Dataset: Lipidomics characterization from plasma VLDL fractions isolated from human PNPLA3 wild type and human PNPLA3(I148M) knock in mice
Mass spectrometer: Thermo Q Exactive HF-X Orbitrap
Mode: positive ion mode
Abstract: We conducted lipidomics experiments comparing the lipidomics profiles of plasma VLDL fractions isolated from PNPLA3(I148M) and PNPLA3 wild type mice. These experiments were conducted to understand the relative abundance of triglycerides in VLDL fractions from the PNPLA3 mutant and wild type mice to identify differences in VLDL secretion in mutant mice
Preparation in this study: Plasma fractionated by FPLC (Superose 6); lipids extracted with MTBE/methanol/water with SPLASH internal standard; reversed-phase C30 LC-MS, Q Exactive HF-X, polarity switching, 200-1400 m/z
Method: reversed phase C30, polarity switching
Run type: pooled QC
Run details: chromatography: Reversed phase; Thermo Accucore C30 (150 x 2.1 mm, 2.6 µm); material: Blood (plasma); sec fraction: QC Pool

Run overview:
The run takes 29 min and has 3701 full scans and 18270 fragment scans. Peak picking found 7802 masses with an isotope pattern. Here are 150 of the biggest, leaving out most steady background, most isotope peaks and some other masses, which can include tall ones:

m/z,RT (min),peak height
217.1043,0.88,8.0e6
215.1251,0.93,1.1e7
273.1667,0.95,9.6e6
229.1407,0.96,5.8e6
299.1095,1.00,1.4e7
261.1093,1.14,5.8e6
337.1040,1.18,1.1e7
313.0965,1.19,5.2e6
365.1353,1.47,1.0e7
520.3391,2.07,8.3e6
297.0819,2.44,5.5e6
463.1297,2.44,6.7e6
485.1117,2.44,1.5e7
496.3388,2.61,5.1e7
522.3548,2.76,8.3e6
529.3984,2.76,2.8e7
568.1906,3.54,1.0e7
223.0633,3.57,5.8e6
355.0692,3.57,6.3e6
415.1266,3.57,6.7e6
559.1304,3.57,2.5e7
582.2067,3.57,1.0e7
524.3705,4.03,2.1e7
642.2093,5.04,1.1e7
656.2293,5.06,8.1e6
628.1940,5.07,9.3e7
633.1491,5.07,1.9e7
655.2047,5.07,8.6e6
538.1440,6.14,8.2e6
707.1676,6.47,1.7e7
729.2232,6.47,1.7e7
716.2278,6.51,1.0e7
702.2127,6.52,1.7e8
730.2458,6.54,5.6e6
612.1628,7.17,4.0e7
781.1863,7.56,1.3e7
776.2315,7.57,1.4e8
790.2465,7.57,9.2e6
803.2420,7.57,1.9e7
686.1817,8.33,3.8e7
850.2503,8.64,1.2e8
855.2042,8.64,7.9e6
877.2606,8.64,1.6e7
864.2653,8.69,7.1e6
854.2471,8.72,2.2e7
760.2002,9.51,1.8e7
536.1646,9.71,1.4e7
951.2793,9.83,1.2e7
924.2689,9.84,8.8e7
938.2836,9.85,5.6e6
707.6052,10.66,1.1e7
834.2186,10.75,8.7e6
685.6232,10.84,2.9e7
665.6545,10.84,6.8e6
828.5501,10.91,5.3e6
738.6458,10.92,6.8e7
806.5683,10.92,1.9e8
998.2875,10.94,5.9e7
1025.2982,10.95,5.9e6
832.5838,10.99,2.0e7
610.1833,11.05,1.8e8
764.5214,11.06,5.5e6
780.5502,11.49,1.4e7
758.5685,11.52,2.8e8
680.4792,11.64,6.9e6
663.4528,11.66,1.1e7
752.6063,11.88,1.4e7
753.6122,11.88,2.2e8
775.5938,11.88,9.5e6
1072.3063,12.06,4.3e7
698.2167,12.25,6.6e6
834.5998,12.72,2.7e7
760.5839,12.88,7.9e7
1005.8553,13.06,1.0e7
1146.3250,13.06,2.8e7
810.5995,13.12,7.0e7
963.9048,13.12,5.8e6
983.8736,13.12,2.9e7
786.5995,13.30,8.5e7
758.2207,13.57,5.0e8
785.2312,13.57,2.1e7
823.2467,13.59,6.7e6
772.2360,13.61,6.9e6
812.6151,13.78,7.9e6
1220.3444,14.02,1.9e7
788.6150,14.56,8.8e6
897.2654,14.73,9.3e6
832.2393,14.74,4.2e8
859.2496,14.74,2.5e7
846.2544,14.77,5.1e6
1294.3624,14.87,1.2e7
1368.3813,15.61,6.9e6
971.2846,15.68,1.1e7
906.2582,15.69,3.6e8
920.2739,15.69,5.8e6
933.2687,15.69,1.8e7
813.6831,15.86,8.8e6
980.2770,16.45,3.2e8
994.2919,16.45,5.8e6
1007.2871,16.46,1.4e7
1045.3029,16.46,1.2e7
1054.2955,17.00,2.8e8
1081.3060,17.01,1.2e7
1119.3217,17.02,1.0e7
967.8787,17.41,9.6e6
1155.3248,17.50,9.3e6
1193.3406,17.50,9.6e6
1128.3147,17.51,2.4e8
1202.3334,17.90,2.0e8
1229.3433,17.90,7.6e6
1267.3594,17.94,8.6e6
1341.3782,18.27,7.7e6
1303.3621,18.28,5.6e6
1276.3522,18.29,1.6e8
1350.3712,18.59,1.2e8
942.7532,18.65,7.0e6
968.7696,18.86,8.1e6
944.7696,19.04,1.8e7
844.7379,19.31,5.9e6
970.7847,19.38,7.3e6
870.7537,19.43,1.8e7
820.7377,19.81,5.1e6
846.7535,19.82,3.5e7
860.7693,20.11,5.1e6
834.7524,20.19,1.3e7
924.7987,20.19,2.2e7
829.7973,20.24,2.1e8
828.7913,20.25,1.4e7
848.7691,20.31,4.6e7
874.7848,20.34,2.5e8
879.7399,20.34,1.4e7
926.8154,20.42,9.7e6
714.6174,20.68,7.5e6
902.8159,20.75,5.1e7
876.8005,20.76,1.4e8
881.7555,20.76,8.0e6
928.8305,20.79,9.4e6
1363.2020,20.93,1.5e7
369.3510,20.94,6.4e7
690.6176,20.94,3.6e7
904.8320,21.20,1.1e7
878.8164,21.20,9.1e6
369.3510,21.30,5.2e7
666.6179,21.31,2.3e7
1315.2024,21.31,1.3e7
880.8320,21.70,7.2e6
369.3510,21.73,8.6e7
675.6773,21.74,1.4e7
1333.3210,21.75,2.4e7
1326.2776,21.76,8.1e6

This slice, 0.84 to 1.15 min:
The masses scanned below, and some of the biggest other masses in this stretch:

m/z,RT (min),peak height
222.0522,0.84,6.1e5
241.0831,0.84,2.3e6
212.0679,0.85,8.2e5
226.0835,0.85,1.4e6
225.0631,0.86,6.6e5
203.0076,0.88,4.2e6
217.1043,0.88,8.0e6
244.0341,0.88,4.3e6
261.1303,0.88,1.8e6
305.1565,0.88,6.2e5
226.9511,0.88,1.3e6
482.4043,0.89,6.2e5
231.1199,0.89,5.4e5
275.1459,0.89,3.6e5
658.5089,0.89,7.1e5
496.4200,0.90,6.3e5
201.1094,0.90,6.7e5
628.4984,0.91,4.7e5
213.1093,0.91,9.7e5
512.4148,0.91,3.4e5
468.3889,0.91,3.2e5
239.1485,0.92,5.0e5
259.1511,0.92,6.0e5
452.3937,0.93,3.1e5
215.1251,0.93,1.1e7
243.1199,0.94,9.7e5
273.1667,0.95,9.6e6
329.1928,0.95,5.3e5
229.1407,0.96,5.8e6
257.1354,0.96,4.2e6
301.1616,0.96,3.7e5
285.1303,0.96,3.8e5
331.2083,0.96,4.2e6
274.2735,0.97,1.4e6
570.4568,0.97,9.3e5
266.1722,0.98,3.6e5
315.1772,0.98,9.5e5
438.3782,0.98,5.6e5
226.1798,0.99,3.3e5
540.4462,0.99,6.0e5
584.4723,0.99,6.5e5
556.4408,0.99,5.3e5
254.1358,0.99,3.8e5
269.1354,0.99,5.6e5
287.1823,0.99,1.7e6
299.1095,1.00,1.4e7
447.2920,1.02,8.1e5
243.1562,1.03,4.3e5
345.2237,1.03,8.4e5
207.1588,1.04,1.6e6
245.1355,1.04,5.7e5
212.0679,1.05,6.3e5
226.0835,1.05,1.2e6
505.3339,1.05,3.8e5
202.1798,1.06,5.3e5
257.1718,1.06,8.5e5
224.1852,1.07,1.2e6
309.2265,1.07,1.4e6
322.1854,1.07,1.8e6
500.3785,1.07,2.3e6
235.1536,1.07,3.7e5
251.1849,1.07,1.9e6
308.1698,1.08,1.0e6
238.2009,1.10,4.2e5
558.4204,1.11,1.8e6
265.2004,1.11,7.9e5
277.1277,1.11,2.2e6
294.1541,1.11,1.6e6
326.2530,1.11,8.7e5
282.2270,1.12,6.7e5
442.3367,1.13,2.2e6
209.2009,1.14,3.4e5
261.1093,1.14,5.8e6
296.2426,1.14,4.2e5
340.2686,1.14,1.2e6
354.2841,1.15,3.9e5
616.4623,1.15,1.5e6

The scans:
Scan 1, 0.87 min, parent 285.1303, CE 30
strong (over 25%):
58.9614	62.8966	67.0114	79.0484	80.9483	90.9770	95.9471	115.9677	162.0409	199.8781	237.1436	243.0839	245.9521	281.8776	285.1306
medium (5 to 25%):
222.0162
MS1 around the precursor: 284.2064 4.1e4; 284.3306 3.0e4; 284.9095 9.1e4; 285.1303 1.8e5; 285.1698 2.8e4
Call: Mass differences fit C3H6 to 243.0839. No formula scored well. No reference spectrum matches.

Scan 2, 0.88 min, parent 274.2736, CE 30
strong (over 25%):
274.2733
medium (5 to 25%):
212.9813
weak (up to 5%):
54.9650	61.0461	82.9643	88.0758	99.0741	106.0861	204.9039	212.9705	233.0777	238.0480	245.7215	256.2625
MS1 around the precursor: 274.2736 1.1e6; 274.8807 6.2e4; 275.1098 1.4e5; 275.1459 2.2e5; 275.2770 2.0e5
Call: Tentative composition C16H36NO2+.

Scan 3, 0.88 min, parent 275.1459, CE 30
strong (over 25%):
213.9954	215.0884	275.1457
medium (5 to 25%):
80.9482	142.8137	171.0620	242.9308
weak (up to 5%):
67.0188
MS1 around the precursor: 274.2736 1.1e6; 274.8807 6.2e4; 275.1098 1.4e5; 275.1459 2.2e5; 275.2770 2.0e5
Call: Composition C11H24NaO6+; not identified further. Another ion of the same compound would help confirm this.
Annotated peaks: 67.0188: C4H3O+ | 171.0620: C6H12NaO4+ | 215.0884: C8H16NaO5+ | 275.1457: C11H24NaO6+ precursor

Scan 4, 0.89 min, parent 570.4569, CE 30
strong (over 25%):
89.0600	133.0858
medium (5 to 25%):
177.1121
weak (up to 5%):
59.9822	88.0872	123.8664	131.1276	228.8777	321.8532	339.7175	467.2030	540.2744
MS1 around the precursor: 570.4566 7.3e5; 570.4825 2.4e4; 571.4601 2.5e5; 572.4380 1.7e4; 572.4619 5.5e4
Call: Ion C29H64NO9+, likely [M+NH4]+ of C29H60O9; structure open. Class: Organooxygen compounds.
Ranked candidates for C29H60O9 [M+NH4]+: CCCCCCCCCCCC(C)OCCOCCOCCOCCOCCOCCOCCOCCO: 26% | CCCCCCCCCCCCCOCCOCCOCCOCCOCCOCCOCCOCCO: 14% | CCCCCCCCCCC(CC)OCCOCCOCCOCCOCCOCCOCCOCCO (in silico): 4% | CCCCCCC(CCCCCC)OCCOCCOCCOCCOCCOCCOCCOCCO (in silico): 3% | other: 53%
Annotated peaks: 89.0600: C4H9O2+ | 133.0858: C6H13O3+ | 177.1121: C8H17O4+

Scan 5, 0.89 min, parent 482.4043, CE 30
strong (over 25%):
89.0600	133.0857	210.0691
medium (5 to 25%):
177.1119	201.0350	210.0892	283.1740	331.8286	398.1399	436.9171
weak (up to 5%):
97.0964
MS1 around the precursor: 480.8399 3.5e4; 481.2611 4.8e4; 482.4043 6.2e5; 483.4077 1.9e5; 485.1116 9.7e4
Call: Ion C25H56NO7+, likely [M+NH4]+ of C25H52O7; structure open. Class: Organooxygen compounds. This scan alone may not settle the call.
Ranked candidates for C25H52O7 [M+NH4]+: CCCCCCCCCCCCCOCCOCCOCCOCCOCCOCCO: 45% | other: 55%

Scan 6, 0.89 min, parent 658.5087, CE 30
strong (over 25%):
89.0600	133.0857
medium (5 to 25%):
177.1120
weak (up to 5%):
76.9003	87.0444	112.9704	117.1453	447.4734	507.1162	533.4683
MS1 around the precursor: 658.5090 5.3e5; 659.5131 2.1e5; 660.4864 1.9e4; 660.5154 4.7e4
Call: Ion C33H72NO11+, likely [M+NH4]+ of C33H68O11; structure open. Class: Organooxygen compounds.
Ranked candidates for C33H68O11 [M+NH4]+: C13-Alcohol-10-ethoxylate, CCCCCCCCCCCCCOCCOCCOCCOCCOCCOCCOCCOCCOCCOCCO: 15% | CCCCCCCCCCCC(C)OCCOCCOCCOCCOCCOCCOCCOCCOCCOCCO: 15% | CC(C)CCCCCCCCCCOCCOCCOCCOCCOCCOCCOCCOCCOCCOCCO: 5% | other: 65%
Annotated peaks: 87.0444: C4H7O2+ | 89.0600: C4H9O2+ | 133.0857: C6H13O3+ | 177.1120: C8H17O4+

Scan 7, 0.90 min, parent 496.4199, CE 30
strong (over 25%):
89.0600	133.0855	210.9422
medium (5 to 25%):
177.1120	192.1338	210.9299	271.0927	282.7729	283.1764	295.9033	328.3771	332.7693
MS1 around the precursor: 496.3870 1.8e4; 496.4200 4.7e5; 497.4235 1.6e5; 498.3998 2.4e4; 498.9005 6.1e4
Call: Tentative composition C26H58NO7+. The call may need more than this one scan.
Ranked candidates for C26H54O7 [M+NH4]+: 3,6,9,12,15,18-Hexaoxadotriacontan-1-ol, CCCCCCCCCCCCCCOCCOCCOCCOCCOCCOCCO: 27% | other: 73%
Annotated peaks: 283.1764: C12H27O7+

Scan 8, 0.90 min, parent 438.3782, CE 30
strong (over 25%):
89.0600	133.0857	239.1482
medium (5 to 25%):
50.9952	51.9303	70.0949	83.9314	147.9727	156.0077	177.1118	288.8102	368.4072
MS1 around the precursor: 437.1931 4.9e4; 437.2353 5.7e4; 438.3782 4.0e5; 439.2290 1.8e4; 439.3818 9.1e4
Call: Tentatively 2-[2-[2-[2-(2-tridecoxyethoxy)ethoxy]ethoxy]ethoxy]ethanol, CCCCCCCCCCCCCOCCOCCOCCOCCOCCO or a related isomer (C23H48O6, [M+NH4]+). Class: Organooxygen compounds.
Ranked candidates for C23H48O6 [M+NH4]+: 2-[2-[2-[2-(2-tridecoxyethoxy)ethoxy]ethoxy]ethoxy]ethanol, CCCCCCCCCCCCCOCCOCCOCCOCCOCCO: 25% | other: 75%
Annotated peaks: 239.1482: C10H23O6+

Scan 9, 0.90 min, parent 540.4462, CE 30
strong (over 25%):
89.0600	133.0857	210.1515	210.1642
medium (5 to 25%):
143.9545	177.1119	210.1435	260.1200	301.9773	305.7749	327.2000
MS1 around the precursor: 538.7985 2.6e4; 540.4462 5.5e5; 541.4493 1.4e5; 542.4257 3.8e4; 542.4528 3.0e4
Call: Tentative composition C28H62NO8+. This scan alone may not settle the call.
Ranked candidates for C28H58O8 [M+NH4]+: CCCCCCCCCCCCCCOCCOCCOCCOCCOCCOCCOCCO: 18% | CCCCCCCCOCC(O)COCCOCCOCCOCC(O)COCCCCCCCC: 3% | other: 79%

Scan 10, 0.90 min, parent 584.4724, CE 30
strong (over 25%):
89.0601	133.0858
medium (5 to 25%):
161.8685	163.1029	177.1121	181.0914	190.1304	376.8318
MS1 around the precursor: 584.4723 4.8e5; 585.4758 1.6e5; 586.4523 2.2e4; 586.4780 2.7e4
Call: Tentatively CCCCCCCCCCCCCCOCCOCCOCCOCCOCCOCCOCCOCCO or a related isomer (C30H62O9, [M+NH4]+). Class: Organooxygen compounds.
Ranked candidates for C30H62O9 [M+NH4]+: CCCCCCCCCCCCCCOCCOCCOCCOCCOCCOCCOCCOCCO: 35% | other: 65%
Annotated peaks: 89.0601: C4H9O2+ | 133.0858: C6H13O3+ | 177.1121: C8H17O4+

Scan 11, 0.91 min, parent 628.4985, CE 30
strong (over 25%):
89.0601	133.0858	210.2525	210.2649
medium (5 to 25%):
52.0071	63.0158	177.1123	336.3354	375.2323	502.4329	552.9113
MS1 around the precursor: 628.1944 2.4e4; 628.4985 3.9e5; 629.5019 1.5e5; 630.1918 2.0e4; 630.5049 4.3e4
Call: Tentative composition C32H70NO10+. The call may need more than this one scan.
Ranked candidates for C32H66O10 [M+NH4]+: CCCCCCCCOCC(C)OCC(C)OCC(C)OCC(C)OCC(C)OCC(C)OCCOCCOCCO (in silico): 15% | other: 85%
Annotated peaks: 89.0601: C4H9O2+ | 133.0858: C6H13O3+ | 177.1123: C8H17O4+

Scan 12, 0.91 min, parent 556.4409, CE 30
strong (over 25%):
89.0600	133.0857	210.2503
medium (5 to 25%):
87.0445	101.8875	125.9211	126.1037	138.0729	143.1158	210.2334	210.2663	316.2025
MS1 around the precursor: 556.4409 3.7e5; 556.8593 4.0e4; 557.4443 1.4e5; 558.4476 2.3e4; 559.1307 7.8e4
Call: Tentatively Octaethylene glycol monododecyl ether, CCCCCCCCCCCCOCCOCCOCCOCCOCCOCCOCCOCCO or a related isomer (C28H58O9, [M+NH4]+). Class: Organooxygen compounds.
Ranked candidates for C28H58O9 [M+NH4]+: Octaethylene glycol monododecyl ether, CCCCCCCCCCCCOCCOCCOCCOCCOCCOCCOCCOCCO: 39% | CCCCCCOCCOCCOCCOCCOCCOCCOCCOCCOCCCCCC: 9% | CCCCCCCOCCOCCOCCOCCOCCOCCOCCOCCOCCCCC: 8% | other: 44%
Annotated peaks: 87.0445: C4H7O2+ | 89.0600: C4H9O2+ | 133.0857: C6H13O3+

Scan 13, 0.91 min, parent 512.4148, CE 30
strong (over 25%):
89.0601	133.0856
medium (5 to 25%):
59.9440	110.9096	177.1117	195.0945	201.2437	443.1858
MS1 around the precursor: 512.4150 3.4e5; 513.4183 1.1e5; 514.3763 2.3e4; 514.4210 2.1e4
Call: Tentatively Dodecylheptaglycol, CCCCCCCCCCCCOCCOCCOCCOCCOCCOCCOCCO or a related isomer (C26H54O8, [M+NH4]+). Class: Organooxygen compounds.
Ranked candidates for C26H54O8 [M+NH4]+: Dodecylheptaglycol, CCCCCCCCCCCCOCCOCCOCCOCCOCCOCCOCCO: 34% | other: 66%
Annotated peaks: 89.0601: C4H9O2+ | 133.0856: C6H13O3+ | 177.1117: C8H17O4+

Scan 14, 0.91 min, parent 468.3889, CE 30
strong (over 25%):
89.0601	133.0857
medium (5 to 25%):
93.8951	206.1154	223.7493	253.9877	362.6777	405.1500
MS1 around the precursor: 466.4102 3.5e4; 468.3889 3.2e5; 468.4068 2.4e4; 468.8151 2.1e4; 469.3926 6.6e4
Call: Tentative composition C24H54NO7+.
Ranked candidates for C24H50O7 [M+NH4]+: Hexaethylene glycol monododecyl ether, CCCCCCCCCCCCOCCOCCOCCOCCOCCOCCO: 16% | other: 84%

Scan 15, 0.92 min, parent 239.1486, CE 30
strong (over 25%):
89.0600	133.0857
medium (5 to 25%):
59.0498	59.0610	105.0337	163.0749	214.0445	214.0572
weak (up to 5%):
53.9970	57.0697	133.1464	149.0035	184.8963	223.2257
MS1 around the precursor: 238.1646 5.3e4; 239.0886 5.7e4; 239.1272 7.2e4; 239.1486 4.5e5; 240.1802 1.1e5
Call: [M+H]+ of C10H22O6; best candidate, uncertain: pentaethylene glycol, OCCOCCOCCOCCOCCO.
Ranked candidates for C10H22O6 [M+H]+: pentaethylene glycol, OCCOCCOCCOCCOCCO: 57% | other: 43%
Annotated peaks: 59.0498: C3H7O+ | 89.0600: C4H9O2+ | 105.0337: C7H5O+ | 133.0857: C6H13O3+

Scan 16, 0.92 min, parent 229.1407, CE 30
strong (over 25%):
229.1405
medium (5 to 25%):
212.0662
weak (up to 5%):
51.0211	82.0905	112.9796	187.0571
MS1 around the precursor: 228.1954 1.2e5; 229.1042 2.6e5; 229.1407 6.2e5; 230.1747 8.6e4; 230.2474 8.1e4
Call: Composition C10H22NaO4+; not identified further. Another ion of the same compound would help confirm this.

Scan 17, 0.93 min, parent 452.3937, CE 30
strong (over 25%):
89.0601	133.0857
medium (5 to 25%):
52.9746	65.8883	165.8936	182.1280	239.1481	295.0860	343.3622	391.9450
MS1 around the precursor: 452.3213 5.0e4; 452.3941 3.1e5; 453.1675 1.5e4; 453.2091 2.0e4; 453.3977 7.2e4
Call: Ion C24H54NO6+, likely [M+NH4]+ of C24H50O6; structure open. Class: Organooxygen compounds.

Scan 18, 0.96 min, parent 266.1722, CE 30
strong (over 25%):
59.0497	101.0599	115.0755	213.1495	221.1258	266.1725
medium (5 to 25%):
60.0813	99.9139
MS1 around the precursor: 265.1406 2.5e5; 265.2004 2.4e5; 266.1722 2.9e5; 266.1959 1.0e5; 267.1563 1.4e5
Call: Low-mass fragments fit 115.0755 C6H11O2+, 101.0599 C5H9O2+, 60.0813 C3H10N+, 59.0497 C3H7O+. Tentative formulas, best first: C13H25NNaO3+ 0.22. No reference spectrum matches.

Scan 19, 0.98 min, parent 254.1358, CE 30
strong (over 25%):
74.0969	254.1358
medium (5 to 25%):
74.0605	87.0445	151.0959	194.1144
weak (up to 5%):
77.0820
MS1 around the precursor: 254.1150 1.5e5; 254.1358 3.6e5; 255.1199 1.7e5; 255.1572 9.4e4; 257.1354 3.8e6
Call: Low-mass fragments fit 87.0445 C4H7O2+, 74.0969 C4H12N+, 74.0605 C3H8NO+. Tentative formulas, best first: C11H21NNaO4+ 0.26. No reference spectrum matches. The spectrum may be mixed.

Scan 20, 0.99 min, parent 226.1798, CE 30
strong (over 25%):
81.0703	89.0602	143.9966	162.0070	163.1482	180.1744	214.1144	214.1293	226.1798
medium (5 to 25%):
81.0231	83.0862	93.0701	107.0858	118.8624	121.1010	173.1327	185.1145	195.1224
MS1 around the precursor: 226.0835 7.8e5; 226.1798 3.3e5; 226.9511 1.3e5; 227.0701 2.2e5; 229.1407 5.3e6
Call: Composition C13H24NO2+; not identified further.
Annotated peaks: 81.0703: C6H9+ | 83.0862: C6H11+ | 93.0701: C7H9+ | 107.0858: C8H11+ | 121.1010: C9H13+ | 163.1482: C12H19+ | 173.1327: C13H17+ | 180.1744: C12H22N+ | 226.1798: C13H24NO2+ precursor

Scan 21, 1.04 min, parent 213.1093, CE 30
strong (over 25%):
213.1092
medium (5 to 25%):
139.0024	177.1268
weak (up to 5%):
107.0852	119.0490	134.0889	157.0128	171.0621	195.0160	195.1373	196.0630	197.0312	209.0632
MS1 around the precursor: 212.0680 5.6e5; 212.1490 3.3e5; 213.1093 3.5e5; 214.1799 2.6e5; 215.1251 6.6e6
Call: Mass differences fit C3H6 to 171.0621. No formula scored well. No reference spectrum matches.

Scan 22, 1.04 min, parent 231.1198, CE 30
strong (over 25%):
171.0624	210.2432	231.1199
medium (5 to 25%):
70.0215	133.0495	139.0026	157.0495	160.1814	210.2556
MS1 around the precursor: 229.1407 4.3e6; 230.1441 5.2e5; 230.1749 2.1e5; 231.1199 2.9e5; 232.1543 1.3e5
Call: Low-mass fragments fit 157.0495 C7H9O4+. No formula scored well. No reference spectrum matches.

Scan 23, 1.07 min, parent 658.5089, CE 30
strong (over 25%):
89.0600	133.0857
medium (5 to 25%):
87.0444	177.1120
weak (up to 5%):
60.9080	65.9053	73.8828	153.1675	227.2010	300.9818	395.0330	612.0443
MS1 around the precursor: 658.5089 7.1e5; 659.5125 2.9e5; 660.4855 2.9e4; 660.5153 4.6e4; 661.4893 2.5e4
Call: Ion C33H72NO11+, likely [M+NH4]+ of C33H68O11; structure open. Class: Organooxygen compounds.
Ranked candidates for C33H68O11 [M+NH4]+: C13-Alcohol-10-ethoxylate, CCCCCCCCCCCCCOCCOCCOCCOCCOCCOCCOCCOCCOCCOCCO: 15% | CCCCCCCCCCCC(C)OCCOCCOCCOCCOCCOCCOCCOCCOCCOCCO: 15% | CC(C)CCCCCCCCCCOCCOCCOCCOCCOCCOCCOCCOCCOCCOCCO: 5% | other: 65%
Annotated peaks: 87.0444: C4H7O2+ | 89.0600: C4H9O2+ | 133.0857: C6H13O3+ | 177.1120: C8H17O4+

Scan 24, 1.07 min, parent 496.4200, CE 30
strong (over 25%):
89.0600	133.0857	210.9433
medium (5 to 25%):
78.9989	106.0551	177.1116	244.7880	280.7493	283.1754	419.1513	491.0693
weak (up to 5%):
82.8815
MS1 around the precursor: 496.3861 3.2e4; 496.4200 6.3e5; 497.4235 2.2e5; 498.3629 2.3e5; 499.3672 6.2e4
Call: Tentative composition C26H58NO7+. The call may need more than this one scan.
Ranked candidates for C26H54O7 [M+NH4]+: 3,6,9,12,15,18-Hexaoxadotriacontan-1-ol, CCCCCCCCCCCCCCOCCOCCOCCOCCOCCOCCO: 27% | other: 73%
Annotated peaks: 283.1754: C12H27O7+

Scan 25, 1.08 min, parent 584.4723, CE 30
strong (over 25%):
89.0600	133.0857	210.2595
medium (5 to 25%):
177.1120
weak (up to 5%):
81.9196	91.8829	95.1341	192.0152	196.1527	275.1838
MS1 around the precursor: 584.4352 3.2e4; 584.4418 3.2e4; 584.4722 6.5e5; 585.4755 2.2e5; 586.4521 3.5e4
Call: Tentatively CCCCCCCCCCCCCCOCCOCCOCCOCCOCCOCCOCCOCCO or a related isomer (C30H62O9, [M+NH4]+). Class: Organooxygen compounds.
Ranked candidates for C30H62O9 [M+NH4]+: CCCCCCCCCCCCCCOCCOCCOCCOCCOCCOCCOCCOCCO: 34% | other: 66%
Annotated peaks: 89.0600: C4H9O2+ | 133.0857: C6H13O3+ | 177.1120: C8H17O4+

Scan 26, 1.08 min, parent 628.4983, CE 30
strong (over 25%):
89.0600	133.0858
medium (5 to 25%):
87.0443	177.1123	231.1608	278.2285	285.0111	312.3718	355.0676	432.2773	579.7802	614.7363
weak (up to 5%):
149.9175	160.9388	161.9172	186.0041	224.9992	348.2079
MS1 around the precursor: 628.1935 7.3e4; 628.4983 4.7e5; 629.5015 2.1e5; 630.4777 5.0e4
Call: Tentatively CCCCCCCCCCCCCCOCCOCCOCCOCCOCCOCCOCCOCCOCCO or a related isomer (C32H66O10, [M+NH4]+). Class: Organooxygen compounds.
Ranked candidates for C32H66O10 [M+NH4]+: CCCCCCCCCCCCCCOCCOCCOCCOCCOCCOCCOCCOCCOCCO: 37% | other: 63%
Annotated peaks: 87.0443: C4H7O2+ | 89.0600: C4H9O2+ | 133.0858: C6H13O3+ | 177.1123: C8H17O4+

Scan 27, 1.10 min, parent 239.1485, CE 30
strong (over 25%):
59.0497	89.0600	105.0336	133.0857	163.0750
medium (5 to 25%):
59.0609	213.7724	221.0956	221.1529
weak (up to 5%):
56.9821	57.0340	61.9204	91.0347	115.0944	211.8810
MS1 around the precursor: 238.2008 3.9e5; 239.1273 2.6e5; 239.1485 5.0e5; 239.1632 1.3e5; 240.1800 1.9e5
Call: Ion C10H23O6+, likely [M+H]+ of C10H22O6; structure open. Class: Organooxygen compounds.
Annotated peaks: 57.0340: C3H5O+ | 59.0497: C3H7O+ | 89.0600: C4H9O2+ | 105.0336: C7H5O+ | 133.0857: C6H13O3+

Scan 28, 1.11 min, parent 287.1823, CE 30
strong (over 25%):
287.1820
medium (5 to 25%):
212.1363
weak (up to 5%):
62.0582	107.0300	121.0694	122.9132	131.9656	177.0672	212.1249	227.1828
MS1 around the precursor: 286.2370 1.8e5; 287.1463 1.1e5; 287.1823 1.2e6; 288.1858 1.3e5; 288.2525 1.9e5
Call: Composition C13H28NaO5+; not identified further. Another ion of the same compound would help confirm this.

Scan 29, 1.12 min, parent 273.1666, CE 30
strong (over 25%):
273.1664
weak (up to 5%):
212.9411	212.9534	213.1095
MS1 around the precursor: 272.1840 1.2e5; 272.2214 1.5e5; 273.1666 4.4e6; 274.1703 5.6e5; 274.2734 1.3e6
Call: Composition C12H26NaO5+; not identified further. Another ion of the same compound would help confirm this.

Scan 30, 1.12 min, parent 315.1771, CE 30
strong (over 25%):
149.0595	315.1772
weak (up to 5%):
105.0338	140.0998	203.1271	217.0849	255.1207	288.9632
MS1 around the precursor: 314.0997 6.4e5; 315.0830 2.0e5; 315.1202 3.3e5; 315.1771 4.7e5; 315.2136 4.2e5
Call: Tentative formulas, best first: C14H28NaO6+ 0.11. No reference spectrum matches. The spectrum may be mixed.

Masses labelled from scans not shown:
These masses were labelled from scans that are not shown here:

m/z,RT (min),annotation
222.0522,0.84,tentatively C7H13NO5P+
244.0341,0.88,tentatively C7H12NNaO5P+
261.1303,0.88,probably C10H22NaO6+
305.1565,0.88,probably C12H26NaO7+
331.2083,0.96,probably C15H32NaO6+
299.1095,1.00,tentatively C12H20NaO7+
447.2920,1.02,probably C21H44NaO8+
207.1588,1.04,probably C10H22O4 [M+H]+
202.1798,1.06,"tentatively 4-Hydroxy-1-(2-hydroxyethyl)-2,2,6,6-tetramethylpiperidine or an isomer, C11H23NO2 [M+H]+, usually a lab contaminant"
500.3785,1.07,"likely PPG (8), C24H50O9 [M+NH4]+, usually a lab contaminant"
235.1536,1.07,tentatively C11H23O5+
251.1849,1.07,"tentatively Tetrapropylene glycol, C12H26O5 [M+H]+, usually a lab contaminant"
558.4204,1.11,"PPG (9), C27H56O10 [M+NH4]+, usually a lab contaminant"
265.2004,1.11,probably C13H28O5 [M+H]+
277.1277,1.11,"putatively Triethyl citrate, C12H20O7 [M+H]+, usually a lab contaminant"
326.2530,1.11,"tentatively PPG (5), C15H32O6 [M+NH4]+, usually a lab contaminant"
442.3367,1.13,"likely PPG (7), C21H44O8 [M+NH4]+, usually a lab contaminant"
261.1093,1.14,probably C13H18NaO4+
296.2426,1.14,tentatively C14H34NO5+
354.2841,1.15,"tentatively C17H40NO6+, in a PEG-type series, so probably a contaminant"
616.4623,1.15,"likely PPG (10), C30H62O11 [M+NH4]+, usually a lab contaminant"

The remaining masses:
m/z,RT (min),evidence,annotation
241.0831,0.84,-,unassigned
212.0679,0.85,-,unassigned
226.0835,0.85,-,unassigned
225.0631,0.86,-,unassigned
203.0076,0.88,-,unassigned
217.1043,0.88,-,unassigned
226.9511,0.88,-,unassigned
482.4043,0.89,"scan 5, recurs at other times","probably C25H52O7 [M+NH4]+ (perhaps background, or a peak's tail)"
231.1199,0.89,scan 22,unassigned
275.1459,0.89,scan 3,probably C11H24NaO6+
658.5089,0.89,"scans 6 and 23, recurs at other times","probably C33H68O11 [M+NH4]+ (perhaps background, or a peak's tail)"
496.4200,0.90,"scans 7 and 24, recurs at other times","tentatively C26H58NO7+ (perhaps background, or a peak's tail)"
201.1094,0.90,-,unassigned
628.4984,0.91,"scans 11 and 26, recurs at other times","tentatively CCCCCCCCCCCCCCOCCOCCOCCOCCOCCOCCOCCOCCOCCO or an isomer, C32H66O10 [M+NH4]+, usually a lab contaminant (perhaps background, or a peak's tail)"
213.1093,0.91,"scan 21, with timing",probably an in-source fragment of the molecule that gives 273.1667 (C12H26NaO5+)
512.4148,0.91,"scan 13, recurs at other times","tentatively Dodecylheptaglycol or an isomer, C26H54O8 [M+NH4]+, usually a lab contaminant (perhaps background, or a peak's tail)"
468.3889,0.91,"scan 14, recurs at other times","tentatively C24H54NO7+ (perhaps background, or a peak's tail)"
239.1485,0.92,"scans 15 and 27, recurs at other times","tentatively pentaethylene glycol, C10H22O6 [M+H]+, usually a lab contaminant (perhaps background, or a peak's tail)"
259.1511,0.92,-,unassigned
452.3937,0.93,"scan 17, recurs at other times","probably C24H50O6 [M+NH4]+ (perhaps background, or a peak's tail)"
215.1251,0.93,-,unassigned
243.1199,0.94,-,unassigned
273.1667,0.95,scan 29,probably C12H26NaO5+
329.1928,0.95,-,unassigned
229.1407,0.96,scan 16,probably C10H22NaO4+
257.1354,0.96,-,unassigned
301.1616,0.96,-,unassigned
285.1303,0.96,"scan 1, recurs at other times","unassigned (perhaps background, or a peak's tail)"
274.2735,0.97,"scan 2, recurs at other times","tentatively C16H36NO2+ (perhaps background, or a peak's tail)"
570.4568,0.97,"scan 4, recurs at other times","probably C29H60O9 [M+NH4]+ (perhaps background, or a peak's tail)"
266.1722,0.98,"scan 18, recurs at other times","unassigned (perhaps background, or a peak's tail)"
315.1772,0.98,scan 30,unassigned
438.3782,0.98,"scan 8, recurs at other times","tentatively 2-[2-[2-[2-(2-tridecoxyethoxy)ethoxy]ethoxy]ethoxy]ethanol or an isomer, C23H48O6 [M+NH4]+, usually a lab contaminant (perhaps background, or a peak's tail)"
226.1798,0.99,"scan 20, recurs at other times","C13H24NO2+ (perhaps background, or a peak's tail)"
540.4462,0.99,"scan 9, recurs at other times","tentatively C28H62NO8+ (perhaps background, or a peak's tail)"
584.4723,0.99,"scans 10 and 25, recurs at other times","tentatively CCCCCCCCCCCCCCOCCOCCOCCOCCOCCOCCOCCOCCO or an isomer, C30H62O9 [M+NH4]+, usually a lab contaminant (perhaps background, or a peak's tail)"
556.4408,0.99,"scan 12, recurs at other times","tentatively Octaethylene glycol monododecyl ether or an isomer, C28H58O9 [M+NH4]+, usually a lab contaminant (perhaps background, or a peak's tail)"
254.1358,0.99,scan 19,unassigned
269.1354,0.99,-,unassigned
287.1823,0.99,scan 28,probably C13H28NaO5+
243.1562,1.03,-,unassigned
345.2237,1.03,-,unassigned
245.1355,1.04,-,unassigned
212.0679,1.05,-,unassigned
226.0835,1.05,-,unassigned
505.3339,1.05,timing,"probably [M+Na]+ of the molecule that gives 500.3785 (likely PPG (8)), usually a lab contaminant"
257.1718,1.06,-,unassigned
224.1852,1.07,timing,probably [M+NH4]+ of the molecule that gives 207.1588 (C10H22O4)
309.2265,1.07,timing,"probably [M+H]+ of the molecule that gives 326.2530 (tentatively PPG (5)), usually a lab contaminant"
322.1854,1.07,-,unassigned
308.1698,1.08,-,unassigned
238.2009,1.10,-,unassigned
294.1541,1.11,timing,"probably [M+NH4]+ of the molecule that gives 277.1277 (putatively Triethyl citrate), usually a lab contaminant"
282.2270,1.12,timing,probably [M+NH4]+ of the molecule that gives 265.2004 (C13H28O5)
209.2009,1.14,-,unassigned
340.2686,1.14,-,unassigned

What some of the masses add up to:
- At 1.04 min, 2 masses probably come from one molecule, C10H22O4: 207.1588 [M+H]+ and 224.1852 [M+NH4]+.
- At 1.07 min, 2 masses probably come from one molecule, likely PPG (8) (C24H50O9), usually a lab contaminant: 500.3785 [M+NH4]+ and 505.3339 [M+Na]+.
- At 1.11 min, 2 masses probably come from one molecule, putatively Triethyl citrate (C12H20O7), usually a lab contaminant: 277.1277 [M+H]+ and 294.1541 [M+NH4]+.
- At 1.11 min, 2 masses probably come from one molecule, tentatively PPG (5) (C15H32O6), usually a lab contaminant: 326.2530 [M+NH4]+ and 309.2265 [M+H]+.
- At 1.11 min, 2 masses probably come from one molecule, C13H28O5: 265.2004 [M+H]+ and 282.2270 [M+NH4]+.